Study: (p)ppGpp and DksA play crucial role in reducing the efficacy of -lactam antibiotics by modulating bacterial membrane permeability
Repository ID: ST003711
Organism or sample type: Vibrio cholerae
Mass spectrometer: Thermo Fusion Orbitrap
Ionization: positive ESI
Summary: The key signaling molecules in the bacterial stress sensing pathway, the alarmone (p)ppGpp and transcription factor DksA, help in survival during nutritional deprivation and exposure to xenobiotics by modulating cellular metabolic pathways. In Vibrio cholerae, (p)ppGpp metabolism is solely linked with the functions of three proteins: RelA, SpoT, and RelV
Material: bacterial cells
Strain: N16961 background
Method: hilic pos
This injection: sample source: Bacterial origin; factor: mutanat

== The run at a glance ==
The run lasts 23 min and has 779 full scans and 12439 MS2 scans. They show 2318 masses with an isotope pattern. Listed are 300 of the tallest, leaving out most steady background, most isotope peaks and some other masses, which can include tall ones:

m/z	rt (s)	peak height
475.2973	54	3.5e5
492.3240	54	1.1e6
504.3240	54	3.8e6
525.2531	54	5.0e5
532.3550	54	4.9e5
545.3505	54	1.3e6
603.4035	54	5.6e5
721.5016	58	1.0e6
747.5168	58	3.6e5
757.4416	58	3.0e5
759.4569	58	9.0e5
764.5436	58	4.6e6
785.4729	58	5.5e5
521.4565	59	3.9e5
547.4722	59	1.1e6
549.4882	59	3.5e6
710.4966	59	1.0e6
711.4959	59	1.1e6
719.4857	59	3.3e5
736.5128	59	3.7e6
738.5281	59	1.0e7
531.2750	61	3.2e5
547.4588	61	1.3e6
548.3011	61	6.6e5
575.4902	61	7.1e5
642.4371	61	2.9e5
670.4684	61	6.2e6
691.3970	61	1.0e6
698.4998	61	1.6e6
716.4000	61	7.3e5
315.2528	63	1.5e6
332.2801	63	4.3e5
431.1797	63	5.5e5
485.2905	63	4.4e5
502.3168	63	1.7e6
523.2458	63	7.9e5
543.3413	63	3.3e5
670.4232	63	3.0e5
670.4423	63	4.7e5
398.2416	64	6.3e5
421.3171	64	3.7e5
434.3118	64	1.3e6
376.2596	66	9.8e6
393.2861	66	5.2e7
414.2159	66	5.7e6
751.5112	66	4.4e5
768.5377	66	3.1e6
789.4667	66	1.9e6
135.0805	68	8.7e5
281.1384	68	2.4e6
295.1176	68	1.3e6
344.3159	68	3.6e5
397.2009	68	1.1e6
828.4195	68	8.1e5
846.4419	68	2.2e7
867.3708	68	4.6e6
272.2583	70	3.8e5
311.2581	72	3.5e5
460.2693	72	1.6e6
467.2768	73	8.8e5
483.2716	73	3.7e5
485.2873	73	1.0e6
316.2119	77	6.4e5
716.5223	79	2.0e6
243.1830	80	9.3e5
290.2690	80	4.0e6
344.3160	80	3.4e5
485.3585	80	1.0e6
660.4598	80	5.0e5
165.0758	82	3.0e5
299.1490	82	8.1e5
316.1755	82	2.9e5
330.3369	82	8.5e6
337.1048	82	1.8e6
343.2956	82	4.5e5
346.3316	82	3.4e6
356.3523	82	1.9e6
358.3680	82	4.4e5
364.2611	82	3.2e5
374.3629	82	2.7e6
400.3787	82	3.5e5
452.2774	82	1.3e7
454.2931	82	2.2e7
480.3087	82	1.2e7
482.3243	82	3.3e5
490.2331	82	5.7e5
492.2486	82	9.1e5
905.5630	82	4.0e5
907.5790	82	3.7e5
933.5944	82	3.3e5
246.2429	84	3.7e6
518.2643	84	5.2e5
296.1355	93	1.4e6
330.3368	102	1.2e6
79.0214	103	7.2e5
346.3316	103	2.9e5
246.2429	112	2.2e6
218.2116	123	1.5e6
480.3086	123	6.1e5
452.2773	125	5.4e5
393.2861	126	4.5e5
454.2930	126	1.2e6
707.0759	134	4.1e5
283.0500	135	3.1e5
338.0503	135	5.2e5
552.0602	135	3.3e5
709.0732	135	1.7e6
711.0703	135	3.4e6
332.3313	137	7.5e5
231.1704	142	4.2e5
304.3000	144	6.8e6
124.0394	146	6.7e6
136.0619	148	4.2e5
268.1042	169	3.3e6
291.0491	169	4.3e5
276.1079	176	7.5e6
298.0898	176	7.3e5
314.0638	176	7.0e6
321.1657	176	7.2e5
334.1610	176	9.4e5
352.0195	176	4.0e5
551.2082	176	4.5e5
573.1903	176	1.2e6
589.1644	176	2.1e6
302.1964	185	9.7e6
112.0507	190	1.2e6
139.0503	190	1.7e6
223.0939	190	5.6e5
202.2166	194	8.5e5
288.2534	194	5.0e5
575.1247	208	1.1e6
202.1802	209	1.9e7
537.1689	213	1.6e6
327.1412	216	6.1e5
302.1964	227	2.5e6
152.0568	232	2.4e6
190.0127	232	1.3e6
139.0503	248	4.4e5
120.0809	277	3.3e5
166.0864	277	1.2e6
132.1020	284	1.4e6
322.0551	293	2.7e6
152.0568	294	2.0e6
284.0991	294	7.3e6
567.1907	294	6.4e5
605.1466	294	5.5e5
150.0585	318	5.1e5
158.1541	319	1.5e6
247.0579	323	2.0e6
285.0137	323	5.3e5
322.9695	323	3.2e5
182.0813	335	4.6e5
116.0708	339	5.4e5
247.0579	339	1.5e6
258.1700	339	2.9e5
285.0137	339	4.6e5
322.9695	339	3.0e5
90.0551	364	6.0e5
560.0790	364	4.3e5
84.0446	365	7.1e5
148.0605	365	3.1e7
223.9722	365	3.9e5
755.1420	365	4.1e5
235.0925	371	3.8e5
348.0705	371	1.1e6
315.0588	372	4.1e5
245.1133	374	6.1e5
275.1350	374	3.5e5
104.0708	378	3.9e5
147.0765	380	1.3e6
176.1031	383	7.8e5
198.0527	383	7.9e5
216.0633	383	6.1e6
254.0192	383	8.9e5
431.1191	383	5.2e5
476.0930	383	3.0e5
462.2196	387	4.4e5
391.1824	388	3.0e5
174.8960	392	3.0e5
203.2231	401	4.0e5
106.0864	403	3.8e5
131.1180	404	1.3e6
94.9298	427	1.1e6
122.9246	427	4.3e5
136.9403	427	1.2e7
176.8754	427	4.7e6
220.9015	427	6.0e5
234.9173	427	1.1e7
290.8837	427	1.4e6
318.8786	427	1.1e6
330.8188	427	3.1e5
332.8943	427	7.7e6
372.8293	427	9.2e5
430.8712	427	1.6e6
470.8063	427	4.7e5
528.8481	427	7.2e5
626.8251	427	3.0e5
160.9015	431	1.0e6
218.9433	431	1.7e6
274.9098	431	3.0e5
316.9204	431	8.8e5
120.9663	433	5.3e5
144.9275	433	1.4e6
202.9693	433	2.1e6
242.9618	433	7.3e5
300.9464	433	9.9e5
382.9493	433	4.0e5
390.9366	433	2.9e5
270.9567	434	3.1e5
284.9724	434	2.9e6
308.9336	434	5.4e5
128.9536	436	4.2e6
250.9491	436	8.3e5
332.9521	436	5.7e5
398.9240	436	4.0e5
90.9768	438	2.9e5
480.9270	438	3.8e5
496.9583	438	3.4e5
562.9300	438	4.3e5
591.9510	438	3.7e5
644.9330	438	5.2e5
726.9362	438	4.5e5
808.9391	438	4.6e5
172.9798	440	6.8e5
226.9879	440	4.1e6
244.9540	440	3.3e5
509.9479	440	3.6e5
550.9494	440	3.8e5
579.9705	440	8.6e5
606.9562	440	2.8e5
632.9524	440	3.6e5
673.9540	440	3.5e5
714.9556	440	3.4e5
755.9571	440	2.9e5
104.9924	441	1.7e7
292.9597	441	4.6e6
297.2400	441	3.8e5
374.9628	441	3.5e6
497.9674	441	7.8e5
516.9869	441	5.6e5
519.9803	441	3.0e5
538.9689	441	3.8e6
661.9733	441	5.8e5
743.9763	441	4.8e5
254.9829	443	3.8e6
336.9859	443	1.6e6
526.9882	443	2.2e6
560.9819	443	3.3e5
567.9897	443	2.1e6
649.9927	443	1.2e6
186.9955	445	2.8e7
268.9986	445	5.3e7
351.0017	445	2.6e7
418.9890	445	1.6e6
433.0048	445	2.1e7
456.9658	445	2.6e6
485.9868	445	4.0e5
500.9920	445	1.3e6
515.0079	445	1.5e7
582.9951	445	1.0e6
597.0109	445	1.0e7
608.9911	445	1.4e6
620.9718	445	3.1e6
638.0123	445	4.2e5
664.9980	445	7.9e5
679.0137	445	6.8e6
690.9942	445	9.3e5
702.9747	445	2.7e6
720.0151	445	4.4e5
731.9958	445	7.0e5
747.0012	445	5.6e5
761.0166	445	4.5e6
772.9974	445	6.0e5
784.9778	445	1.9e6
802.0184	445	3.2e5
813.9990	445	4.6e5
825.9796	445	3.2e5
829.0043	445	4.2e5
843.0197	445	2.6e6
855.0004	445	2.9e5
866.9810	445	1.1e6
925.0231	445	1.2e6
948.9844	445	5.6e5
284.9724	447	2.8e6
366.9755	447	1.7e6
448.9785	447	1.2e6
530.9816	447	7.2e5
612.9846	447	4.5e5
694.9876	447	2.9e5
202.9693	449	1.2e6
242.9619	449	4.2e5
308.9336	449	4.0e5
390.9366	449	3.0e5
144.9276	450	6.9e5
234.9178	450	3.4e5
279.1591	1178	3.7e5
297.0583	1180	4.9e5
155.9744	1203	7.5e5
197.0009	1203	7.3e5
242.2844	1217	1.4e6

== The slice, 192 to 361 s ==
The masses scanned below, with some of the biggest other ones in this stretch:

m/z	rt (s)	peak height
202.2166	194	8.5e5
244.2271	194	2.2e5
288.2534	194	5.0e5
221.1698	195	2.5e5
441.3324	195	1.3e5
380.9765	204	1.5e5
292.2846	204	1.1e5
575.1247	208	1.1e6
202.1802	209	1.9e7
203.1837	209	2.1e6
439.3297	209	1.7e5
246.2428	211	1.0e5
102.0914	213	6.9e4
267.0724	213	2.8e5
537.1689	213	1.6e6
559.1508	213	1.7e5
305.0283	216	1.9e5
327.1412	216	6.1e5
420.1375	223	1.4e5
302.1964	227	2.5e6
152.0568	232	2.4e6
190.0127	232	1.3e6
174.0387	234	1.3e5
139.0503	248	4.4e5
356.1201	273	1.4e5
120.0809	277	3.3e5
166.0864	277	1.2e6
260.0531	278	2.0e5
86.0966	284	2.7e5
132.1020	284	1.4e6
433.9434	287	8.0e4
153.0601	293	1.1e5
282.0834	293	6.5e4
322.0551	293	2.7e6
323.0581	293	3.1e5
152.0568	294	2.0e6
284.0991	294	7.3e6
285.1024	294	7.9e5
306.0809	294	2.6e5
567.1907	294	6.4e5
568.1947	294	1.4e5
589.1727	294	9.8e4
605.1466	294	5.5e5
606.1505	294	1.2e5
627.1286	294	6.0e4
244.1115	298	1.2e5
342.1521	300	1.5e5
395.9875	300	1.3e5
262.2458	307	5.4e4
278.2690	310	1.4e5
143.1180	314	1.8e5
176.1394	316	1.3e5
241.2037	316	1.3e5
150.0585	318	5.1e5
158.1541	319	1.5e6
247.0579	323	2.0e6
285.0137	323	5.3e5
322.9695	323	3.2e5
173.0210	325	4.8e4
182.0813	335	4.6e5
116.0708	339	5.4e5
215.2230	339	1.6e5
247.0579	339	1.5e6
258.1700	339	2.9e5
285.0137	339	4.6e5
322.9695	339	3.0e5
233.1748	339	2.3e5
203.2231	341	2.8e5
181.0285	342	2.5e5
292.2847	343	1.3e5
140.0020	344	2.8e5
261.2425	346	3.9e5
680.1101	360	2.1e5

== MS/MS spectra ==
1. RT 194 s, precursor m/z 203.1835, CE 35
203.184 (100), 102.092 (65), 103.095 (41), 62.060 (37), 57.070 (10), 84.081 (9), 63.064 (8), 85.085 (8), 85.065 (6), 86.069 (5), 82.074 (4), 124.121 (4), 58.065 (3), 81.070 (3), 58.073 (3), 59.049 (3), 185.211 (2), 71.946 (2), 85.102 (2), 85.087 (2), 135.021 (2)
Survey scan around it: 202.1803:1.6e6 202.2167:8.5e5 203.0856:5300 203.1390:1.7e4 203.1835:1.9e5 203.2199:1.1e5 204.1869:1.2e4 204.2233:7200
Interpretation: Ion formula C11H24NO2+; adduct and structure open. Confidence 0.98. Likely class: Piperidines. The selected precursor is its M+1 isotope peak.

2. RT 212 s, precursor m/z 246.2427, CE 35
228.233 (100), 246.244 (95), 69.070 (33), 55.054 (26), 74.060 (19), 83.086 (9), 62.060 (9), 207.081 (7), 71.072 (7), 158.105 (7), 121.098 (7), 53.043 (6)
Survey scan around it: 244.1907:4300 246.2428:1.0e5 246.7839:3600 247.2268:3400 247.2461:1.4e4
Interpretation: C14H32NO2+; most likely C14H31NO2 as [M+H]+. No structure assigned. Confidence 0.98.
Peaks: m/z 246.244 C14H32NO2+ (precursor) | m/z 228.233 C14H30NO+ (H2O lost) | m/z 83.086 C6H11+ | m/z 74.060 C3H8NO+ | m/z 69.070 C5H9+ | m/z 62.060 C2H8NO+ | m/z 55.054 C4H7+

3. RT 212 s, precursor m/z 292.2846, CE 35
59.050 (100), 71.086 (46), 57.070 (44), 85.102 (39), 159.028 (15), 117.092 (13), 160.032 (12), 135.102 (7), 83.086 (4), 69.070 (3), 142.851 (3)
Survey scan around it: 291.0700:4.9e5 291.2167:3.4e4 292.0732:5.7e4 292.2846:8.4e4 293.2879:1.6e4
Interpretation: C16H38NO3+; most likely C16H34O3 as [M+NH4]+. No structure assigned. Confidence 0.95.
Peaks: m/z 135.102 C6H15O3+ | m/z 117.092 C6H13O2+ | m/z 85.102 C6H13+ | m/z 71.086 C5H11+ | m/z 59.050 C3H7O+ | m/z 57.070 C4H9+

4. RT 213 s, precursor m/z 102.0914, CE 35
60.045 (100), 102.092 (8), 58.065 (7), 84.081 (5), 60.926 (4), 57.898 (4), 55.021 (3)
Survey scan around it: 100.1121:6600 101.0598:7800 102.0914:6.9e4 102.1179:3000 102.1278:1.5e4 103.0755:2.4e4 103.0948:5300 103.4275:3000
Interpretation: Ion formula C5H12NO+; adduct and structure open. Possibly formed in the source. Confidence 1.00.
Peaks: m/z 102.092 C5H12NO+ (precursor) | m/z 84.081 C5H10N+ (H2O lost) | m/z 60.045 C2H6NO+ (C3H6 lost) | m/z 58.065 C3H8N+ (C2H4O lost)

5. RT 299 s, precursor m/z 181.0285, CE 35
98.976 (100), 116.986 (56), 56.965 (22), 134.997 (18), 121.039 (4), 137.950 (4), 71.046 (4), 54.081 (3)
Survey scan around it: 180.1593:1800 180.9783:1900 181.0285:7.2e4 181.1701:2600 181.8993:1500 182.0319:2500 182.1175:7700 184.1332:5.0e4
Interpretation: Likely inorganic or metal-containing ion. Confidence 0.80.

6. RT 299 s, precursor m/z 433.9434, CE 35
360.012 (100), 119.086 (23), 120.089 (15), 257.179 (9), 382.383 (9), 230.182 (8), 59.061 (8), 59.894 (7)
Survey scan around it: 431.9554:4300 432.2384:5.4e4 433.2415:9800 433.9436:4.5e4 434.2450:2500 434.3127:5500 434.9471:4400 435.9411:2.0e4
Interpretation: No formula scored well. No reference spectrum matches.

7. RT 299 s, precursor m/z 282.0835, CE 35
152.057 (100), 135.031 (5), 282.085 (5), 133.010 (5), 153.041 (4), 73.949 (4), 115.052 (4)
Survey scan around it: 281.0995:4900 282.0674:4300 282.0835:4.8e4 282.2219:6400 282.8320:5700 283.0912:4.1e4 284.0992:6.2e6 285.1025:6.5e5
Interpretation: C10H12N5O5+; most likely C10H11N5O5 as [M+H]+. No structure assigned. Confidence 0.89.
Candidates for C10H11N5O5 [M+H]+, with the chance of each: N=C1N=C2C(=NCN2C(C=O)OC(C=O)CO)C(=O)N1 (10%) | Nc1nc2c(ncn2C2OC(C=O)C(O)C2O)c(=O)[nH]1 (8%) | something else (82%)
Peaks: m/z 282.085 C10H12N5O5+ (precursor) | m/z 153.041 C5H5N4O2+ | m/z 152.057 C5H6N5O+ | m/z 135.031 C5H3N4O+

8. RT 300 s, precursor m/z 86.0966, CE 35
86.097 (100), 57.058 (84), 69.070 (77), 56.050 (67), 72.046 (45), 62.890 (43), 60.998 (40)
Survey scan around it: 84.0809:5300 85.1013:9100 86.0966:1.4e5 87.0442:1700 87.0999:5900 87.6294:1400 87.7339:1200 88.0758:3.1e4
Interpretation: C5H12N+; most likely C5H11N as [M+H]+. No structure assigned. Confidence 0.71.
Peaks: m/z 86.097 C5H12N+ (precursor) | m/z 69.070 C5H9+ (NH3 lost) | m/z 56.050 C3H6N+ (C2H6 lost)

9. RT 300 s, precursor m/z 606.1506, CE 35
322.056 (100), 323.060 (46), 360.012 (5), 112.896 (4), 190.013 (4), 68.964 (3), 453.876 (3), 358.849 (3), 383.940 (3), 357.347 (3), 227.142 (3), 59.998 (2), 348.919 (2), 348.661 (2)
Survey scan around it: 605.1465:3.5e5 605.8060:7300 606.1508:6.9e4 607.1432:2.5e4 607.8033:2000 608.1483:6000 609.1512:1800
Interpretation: No formula scored well. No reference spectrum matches.

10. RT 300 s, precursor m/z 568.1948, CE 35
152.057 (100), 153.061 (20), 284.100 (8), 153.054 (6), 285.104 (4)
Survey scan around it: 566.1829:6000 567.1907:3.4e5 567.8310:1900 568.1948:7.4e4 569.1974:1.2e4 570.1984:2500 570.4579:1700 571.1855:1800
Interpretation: Ion formula C20H27N10O10+; adduct and structure open. The selected precursor is its M+1 isotope peak. Confidence 0.91.

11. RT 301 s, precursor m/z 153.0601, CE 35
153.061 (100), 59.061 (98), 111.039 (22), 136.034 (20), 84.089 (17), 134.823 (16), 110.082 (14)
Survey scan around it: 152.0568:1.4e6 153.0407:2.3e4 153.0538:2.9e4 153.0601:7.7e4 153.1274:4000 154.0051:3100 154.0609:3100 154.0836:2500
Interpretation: Ion formula C5H6N5O+; adduct and structure open. The selected precursor is its M+1 isotope peak.

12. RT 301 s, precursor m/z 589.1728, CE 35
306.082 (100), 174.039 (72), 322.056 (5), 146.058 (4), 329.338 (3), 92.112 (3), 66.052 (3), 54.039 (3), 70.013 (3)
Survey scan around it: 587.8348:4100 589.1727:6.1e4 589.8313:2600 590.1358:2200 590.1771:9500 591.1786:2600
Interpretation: Best ion formula, uncertain: C20H26N10NaO10+. Confidence 0.81.
Peaks: m/z 174.039 C5H5N5NaO+

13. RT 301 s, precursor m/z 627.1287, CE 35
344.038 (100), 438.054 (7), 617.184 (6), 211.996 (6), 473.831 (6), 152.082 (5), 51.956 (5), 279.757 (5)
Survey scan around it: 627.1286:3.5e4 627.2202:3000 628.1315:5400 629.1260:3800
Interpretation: Best ion formula, uncertain: C20H25KN10NaO10+. This ion alone may not settle the call. Confidence 0.78.

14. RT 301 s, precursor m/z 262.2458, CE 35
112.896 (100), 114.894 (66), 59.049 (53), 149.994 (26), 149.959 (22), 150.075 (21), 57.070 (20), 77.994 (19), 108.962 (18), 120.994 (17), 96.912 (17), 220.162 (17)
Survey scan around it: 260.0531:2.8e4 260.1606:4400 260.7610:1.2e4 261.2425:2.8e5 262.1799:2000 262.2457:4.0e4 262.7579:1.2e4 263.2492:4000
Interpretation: Ion formula C15H33O3+; adduct and structure open. The selected precursor is its M+1 isotope peak.

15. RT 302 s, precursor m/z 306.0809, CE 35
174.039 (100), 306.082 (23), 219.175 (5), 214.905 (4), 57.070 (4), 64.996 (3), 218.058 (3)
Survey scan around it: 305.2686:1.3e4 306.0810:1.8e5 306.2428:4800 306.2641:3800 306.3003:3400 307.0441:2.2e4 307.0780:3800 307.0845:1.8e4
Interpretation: [M+Na]+ of C10H13N5O5; a weak lead is Guanosine, Nc1nc2c(ncn2C2OC(CO)C(O)C2O)c(=O)[nH]1 or something close to it. Confidence 0.56.
Candidates for C10H13N5O5 [M+Na]+, with the chance of each: Guanosine, Nc1nc2c(ncn2C2OC(CO)C(O)C2O)c(=O)[nH]1 (24%) | 9-pentofuranosyl-9H-purin-6-amine 1-oxide, N=c1c2ncn(C3OC(CO)C(O)C3O)c2ncn1O (3%) | something else (73%)
Peaks: m/z 306.082 C10H13N5NaO5+ (precursor) | m/z 174.039 C5H5N5NaO+

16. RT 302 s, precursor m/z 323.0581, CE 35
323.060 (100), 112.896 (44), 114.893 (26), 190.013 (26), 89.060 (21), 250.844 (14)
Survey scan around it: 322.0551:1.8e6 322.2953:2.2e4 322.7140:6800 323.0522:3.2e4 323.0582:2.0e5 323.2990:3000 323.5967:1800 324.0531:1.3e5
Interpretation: Likely inorganic or metal-containing ion. This scan alone may not settle the call. Confidence 0.78.

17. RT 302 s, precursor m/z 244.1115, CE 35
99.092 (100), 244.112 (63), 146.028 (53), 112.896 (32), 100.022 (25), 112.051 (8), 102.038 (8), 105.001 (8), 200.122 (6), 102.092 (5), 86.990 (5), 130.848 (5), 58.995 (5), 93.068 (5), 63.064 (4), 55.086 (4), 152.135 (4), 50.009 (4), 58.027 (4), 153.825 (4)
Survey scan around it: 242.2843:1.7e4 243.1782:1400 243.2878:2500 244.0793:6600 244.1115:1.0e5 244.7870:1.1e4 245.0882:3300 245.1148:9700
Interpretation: Best ion formula, uncertain: C10H18N3O2S+. Confidence 0.81.
Peaks: m/z 244.112 C10H18N3O2S+ (precursor) | m/z 200.122 C9H18N3S+ (CO2 lost) | m/z 146.028 C5H8NO2S+ (C5H10N2 lost) | m/z 112.051 C4H6N3O+ | m/z 105.001 C3H5O2S+ | m/z 102.092 C5H12NO+ | m/z 102.038 C4H8NS+ | m/z 100.022 C4H6NS+ | m/z 99.092 C5H11N2+ | m/z 86.990 C3H3OS+ | m/z 58.995 C2H3S+

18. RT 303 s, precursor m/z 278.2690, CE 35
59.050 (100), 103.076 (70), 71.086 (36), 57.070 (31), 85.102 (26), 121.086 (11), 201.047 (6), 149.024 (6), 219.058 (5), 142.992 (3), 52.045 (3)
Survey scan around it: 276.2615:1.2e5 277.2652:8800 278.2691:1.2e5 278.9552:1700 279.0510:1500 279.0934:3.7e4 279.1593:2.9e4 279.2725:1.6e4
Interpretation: [M+NH4]+ of C15H32O3; a weak lead is 1-[2-(2-methoxyethoxy)ethoxy]decane, CCCCCCCCCCOCCOCCOC or something close to it. Confidence 0.52.
Peaks: m/z 121.086 C5H13O3+ | m/z 103.076 C5H11O2+ | m/z 85.102 C6H13+ | m/z 71.086 C5H11+ | m/z 59.050 C3H7O+ | m/z 57.070 C4H9+

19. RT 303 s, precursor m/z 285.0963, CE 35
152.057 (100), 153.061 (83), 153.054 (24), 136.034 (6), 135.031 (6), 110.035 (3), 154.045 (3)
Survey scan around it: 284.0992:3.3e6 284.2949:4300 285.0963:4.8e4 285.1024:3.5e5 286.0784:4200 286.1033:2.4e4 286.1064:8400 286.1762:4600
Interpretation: No formula scored well. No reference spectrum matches. The spectrum may be mixed.

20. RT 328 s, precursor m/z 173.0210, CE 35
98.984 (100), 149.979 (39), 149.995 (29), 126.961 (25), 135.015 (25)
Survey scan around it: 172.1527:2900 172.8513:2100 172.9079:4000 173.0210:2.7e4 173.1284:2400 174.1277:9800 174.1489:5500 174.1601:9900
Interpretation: C3H10O6P+; most likely C3H9O6P as [M+H]+. No structure assigned. Some main peaks are unassigned, so the spectrum may be mixed.

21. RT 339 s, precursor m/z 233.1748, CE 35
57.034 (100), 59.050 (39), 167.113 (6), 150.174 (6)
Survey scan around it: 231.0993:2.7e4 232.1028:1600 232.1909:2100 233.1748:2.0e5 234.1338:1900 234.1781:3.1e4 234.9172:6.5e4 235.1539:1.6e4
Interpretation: Ion formula C12H25O4+; adduct and structure open. Confidence 0.98.
Candidates, with the chance of each: CC=COC(C)COCC(C)OCC(C)O as [M+H]+ (in silico) (7%) | 3-[3-(3-prop-2-enoxypropoxy)propoxy]propan-1-ol, C=CCOCCCOCCCOCCCO as [M+H]+ (6%) | Tetrapropylene glycol, CC(O)COC(C)COC(C)COC(C)CO as [M+H-H2O]+ (5%) | something else (82%)
Peaks: m/z 59.050 C3H7O+ | m/z 57.034 C3H5O+

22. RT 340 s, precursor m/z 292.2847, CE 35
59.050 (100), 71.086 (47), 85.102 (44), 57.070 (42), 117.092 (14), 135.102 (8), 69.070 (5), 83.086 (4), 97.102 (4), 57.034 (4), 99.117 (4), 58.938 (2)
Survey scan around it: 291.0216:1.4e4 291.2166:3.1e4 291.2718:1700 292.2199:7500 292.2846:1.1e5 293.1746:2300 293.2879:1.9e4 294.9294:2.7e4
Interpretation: C16H38NO3+; most likely C16H34O3 as [M+NH4]+. No structure assigned. Confidence 0.95.
Peaks: m/z 135.102 C6H15O3+ | m/z 117.092 C6H13O2+ | m/z 85.102 C6H13+ | m/z 83.086 C6H11+ | m/z 71.086 C5H11+ | m/z 69.070 C5H9+ | m/z 59.050 C3H7O+ | m/z 57.070 C4H9+

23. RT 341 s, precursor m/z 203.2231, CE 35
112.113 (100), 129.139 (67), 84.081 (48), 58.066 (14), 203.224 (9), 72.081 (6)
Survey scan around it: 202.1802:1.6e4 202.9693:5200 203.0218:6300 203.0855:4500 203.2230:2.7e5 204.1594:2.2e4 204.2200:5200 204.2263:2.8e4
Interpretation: Spermine, C10H26N4, [M+H]+, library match (level 2). SMILES NCCCNCCCCNCCCN.
Peaks: m/z 203.224 C10H27N4+ (precursor) | m/z 129.139 C7H17N2+ from *CCCCNCCCN | m/z 84.081 C5H10N+ | m/z 72.081 C4H10N+ | m/z 58.066 C3H8N+

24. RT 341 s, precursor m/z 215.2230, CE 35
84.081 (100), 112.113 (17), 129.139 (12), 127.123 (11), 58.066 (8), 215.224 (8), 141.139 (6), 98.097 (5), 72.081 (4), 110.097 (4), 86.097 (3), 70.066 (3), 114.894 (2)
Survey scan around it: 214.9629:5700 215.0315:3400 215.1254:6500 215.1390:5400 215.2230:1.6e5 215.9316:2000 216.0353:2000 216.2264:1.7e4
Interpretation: C11H27N4+; most likely C11H26N4 as [M+H]+. No structure assigned. Confidence 0.98. Likely class: Organonitrogen compounds.
Candidates for C11H26N4 [M+H]+, with the chance of each: C=NCCCNCCCCNCCCN (23%) | 1,4,8,12-tetrazacyclopentadecane, C1CNCCCNCCNCCCNC1 (6%) | 1,4,7,11-tetrazacyclopentadecane, C1CCNCCNCCNCCCNC1 (4%) | something else (67%)
Peaks: m/z 215.224 C11H27N4+ (precursor) | m/z 141.139 C8H17N2+ (C3H10N2 lost) | m/z 129.139 C7H17N2+ (C4H10N2 lost) | m/z 127.123 C7H15N2+ (C4H12N2 lost) | m/z 112.113 C7H14N+ | m/z 110.097 C7H12N+ | m/z 98.097 C6H12N+ | m/z 84.081 C5H10N+ | m/z 72.081 C4H10N+ | m/z 58.066 C3H8N+

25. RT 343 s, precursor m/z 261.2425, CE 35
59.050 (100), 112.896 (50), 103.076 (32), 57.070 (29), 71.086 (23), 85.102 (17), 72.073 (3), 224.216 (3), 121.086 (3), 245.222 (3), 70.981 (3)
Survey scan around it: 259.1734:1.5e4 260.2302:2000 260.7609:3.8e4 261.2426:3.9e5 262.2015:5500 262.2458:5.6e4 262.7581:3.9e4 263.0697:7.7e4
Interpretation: C15H33O3+; most likely C15H32O3 as [M+H]+. No structure assigned. Confidence 0.97. Likely class: Organooxygen compounds.
Candidates for C15H32O3 [M+H]+, with the chance of each: 1-[2-(2-methoxyethoxy)ethoxy]decane, CCCCCCCCCCOCCOCCOC (45%) | something else (55%)
Peaks: m/z 103.076 C5H11O2+ | m/z 85.102 C6H13+ | m/z 71.086 C5H11+ | m/z 59.050 C3H7O+ | m/z 57.070 C4H9+

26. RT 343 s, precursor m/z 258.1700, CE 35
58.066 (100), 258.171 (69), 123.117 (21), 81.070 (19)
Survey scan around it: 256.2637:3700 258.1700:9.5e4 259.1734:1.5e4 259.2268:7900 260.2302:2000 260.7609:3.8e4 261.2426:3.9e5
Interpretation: C13H24NO4+; most likely C13H23NO4 as [M+H]+. No structure assigned. Confidence 0.99.
Candidates for C13H23NO4 [M+H]+, with the chance of each: 4-oxo-4-(2,2,6,6-tetramethylpiperidin-4-yl)oxybutanoic acid, CC1(C)CC(OC(=O)CCC(=O)O)CC(C)(C)N1 (22%) | COC(=O)CC(=O)OC1CC(C)(C)NC(C)(C)C1 (7%) | something else (71%)
Peaks: m/z 258.171 C13H24NO4+ (precursor) | m/z 123.117 C9H15+ | m/z 81.070 C6H9+ | m/z 58.066 C3H8N+

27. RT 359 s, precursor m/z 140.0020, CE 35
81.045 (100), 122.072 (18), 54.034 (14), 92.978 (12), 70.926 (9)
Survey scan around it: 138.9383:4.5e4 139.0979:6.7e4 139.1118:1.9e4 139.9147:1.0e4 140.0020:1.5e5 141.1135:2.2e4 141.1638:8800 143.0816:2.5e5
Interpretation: No formula scored well. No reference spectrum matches.

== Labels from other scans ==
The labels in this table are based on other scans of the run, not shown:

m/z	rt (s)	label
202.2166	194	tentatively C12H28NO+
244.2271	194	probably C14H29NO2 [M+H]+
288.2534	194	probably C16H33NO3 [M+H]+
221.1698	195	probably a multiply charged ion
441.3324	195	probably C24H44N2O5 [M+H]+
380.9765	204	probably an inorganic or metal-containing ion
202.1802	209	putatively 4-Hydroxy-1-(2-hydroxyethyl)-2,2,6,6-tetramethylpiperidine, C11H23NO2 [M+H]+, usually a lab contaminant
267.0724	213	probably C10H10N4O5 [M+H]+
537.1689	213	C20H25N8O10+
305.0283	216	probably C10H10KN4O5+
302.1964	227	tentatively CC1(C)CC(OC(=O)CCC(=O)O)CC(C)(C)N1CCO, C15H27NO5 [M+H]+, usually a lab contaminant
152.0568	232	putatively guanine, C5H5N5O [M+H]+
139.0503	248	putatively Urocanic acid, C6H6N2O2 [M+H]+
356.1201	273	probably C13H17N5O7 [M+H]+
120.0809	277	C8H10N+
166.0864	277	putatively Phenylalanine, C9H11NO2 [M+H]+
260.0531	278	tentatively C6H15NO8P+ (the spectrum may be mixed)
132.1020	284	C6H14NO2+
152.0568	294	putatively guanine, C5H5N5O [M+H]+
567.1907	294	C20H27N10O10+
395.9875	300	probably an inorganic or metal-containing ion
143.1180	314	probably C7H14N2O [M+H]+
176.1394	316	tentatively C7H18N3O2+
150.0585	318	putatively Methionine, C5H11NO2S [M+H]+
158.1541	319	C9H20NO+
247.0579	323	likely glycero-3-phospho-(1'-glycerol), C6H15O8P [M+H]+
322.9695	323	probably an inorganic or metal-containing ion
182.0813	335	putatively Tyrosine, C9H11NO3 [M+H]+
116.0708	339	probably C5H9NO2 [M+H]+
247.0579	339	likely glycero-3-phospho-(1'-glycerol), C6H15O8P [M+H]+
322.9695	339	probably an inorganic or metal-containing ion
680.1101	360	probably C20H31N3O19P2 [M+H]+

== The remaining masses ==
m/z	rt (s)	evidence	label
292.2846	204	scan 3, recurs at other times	probably C16H34O3 [M+NH4]+ (perhaps background, or a peak's tail)
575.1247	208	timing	probably [M+K]+ of the molecule that gives 537.1689 (C20H24N8O10)
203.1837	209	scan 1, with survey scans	probably an isotope peak of 202.1802
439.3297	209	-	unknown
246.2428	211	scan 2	probably C14H31NO2 [M+H]+
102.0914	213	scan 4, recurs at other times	C5H12NO+ (perhaps background, or a peak's tail)
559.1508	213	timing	probably [M+Na]+ of the molecule that gives 537.1689 (C20H24N8O10)
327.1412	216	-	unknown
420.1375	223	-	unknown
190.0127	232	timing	probably [M+K]+ of the molecule that gives 152.0568 (putatively guanine)
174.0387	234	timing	probably [M+Na]+ of the molecule that gives 152.0568 (putatively guanine)
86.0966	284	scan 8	probably C5H11N [M+H]+
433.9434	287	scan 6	unknown
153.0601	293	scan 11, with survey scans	probably an isotope peak of 152.0568
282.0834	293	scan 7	probably C10H11N5O5 [M+H]+
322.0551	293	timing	probably [M+K]+ of the molecule that gives 306.0809 (tentatively Guanosine or an isomer)
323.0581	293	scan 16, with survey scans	probably an isotope peak of 322.0551
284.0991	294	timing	probably [M+H]+ of the molecule that gives 306.0809 (tentatively Guanosine or an isomer)
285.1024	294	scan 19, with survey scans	probably an isotope peak of 284.0991
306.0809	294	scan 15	tentatively Guanosine or an isomer, C10H13N5O5 [M+Na]+
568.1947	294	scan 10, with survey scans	probably an isotope peak of 567.1907
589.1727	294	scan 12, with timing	probably [2M+Na]+ of the molecule that gives 306.0809 (tentatively Guanosine or an isomer)
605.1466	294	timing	probably [2M+K]+ of the molecule that gives 306.0809 (tentatively Guanosine or an isomer)
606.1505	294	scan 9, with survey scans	probably an isotope peak of 605.1466
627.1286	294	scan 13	tentatively C20H25KN10NaO10+
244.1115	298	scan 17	tentatively C10H18N3O2S+
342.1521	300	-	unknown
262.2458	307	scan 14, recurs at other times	perhaps an isotope peak of C15H33O3+ (perhaps background, or a peak's tail)
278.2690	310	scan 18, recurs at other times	tentatively 1-[2-(2-methoxyethoxy)ethoxy]decane or an isomer, C15H32O3 [M+NH4]+, usually a lab contaminant (perhaps background, or a peak's tail)
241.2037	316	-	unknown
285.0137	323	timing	probably [M+K]+ of the molecule that gives 247.0579 (likely glycero-3-phospho-(1'-glycerol))
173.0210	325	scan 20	probably C3H9O6P [M+H]+ (the spectrum may be mixed)
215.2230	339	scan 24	probably C11H26N4 [M+H]+
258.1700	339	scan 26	probably C13H23NO4 [M+H]+
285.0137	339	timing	probably [M+K]+ of the molecule that gives 247.0579 (likely glycero-3-phospho-(1'-glycerol))
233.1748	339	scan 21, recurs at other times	C12H25O4+ (perhaps background, or a peak's tail)
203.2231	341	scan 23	putatively Spermine, C10H26N4 [M+H]+
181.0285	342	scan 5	probably an inorganic or metal-containing ion
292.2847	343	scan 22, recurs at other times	probably C16H34O3 [M+NH4]+ (perhaps background, or a peak's tail)
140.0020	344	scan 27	unknown
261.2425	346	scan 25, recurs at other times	probably C15H32O3 [M+H]+ (perhaps background, or a peak's tail)

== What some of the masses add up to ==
- At 213 s, 3 masses probably come from one molecule, C20H24N8O10: 537.1689 [M+H]+, 559.1508 [M+Na]+ and 575.1247 [M+K]+.
- At 232 s, 3 masses probably come from one molecule, putatively guanine (C5H5N5O): 152.0568 [M+H]+, 174.0387 [M+Na]+ and 190.0127 [M+K]+.
- At 294 s, 5 masses probably come from one molecule, tentatively Guanosine or an isomer (C10H13N5O5): 306.0809 [M+Na]+, 284.0991 [M+H]+, 322.0551 [M+K]+, 589.1727 [2M+Na]+ and 605.1466 [2M+K]+.
- At 323 s, 2 masses probably come from one molecule, likely glycero-3-phospho-(1'-glycerol) (C6H15O8P): 247.0579 [M+H]+ and 285.0137 [M+K]+.
- At 339 s, 2 masses probably come from one molecule, likely glycero-3-phospho-(1'-glycerol) (C6H15O8P): 247.0579 [M+H]+ and 285.0137 [M+K]+.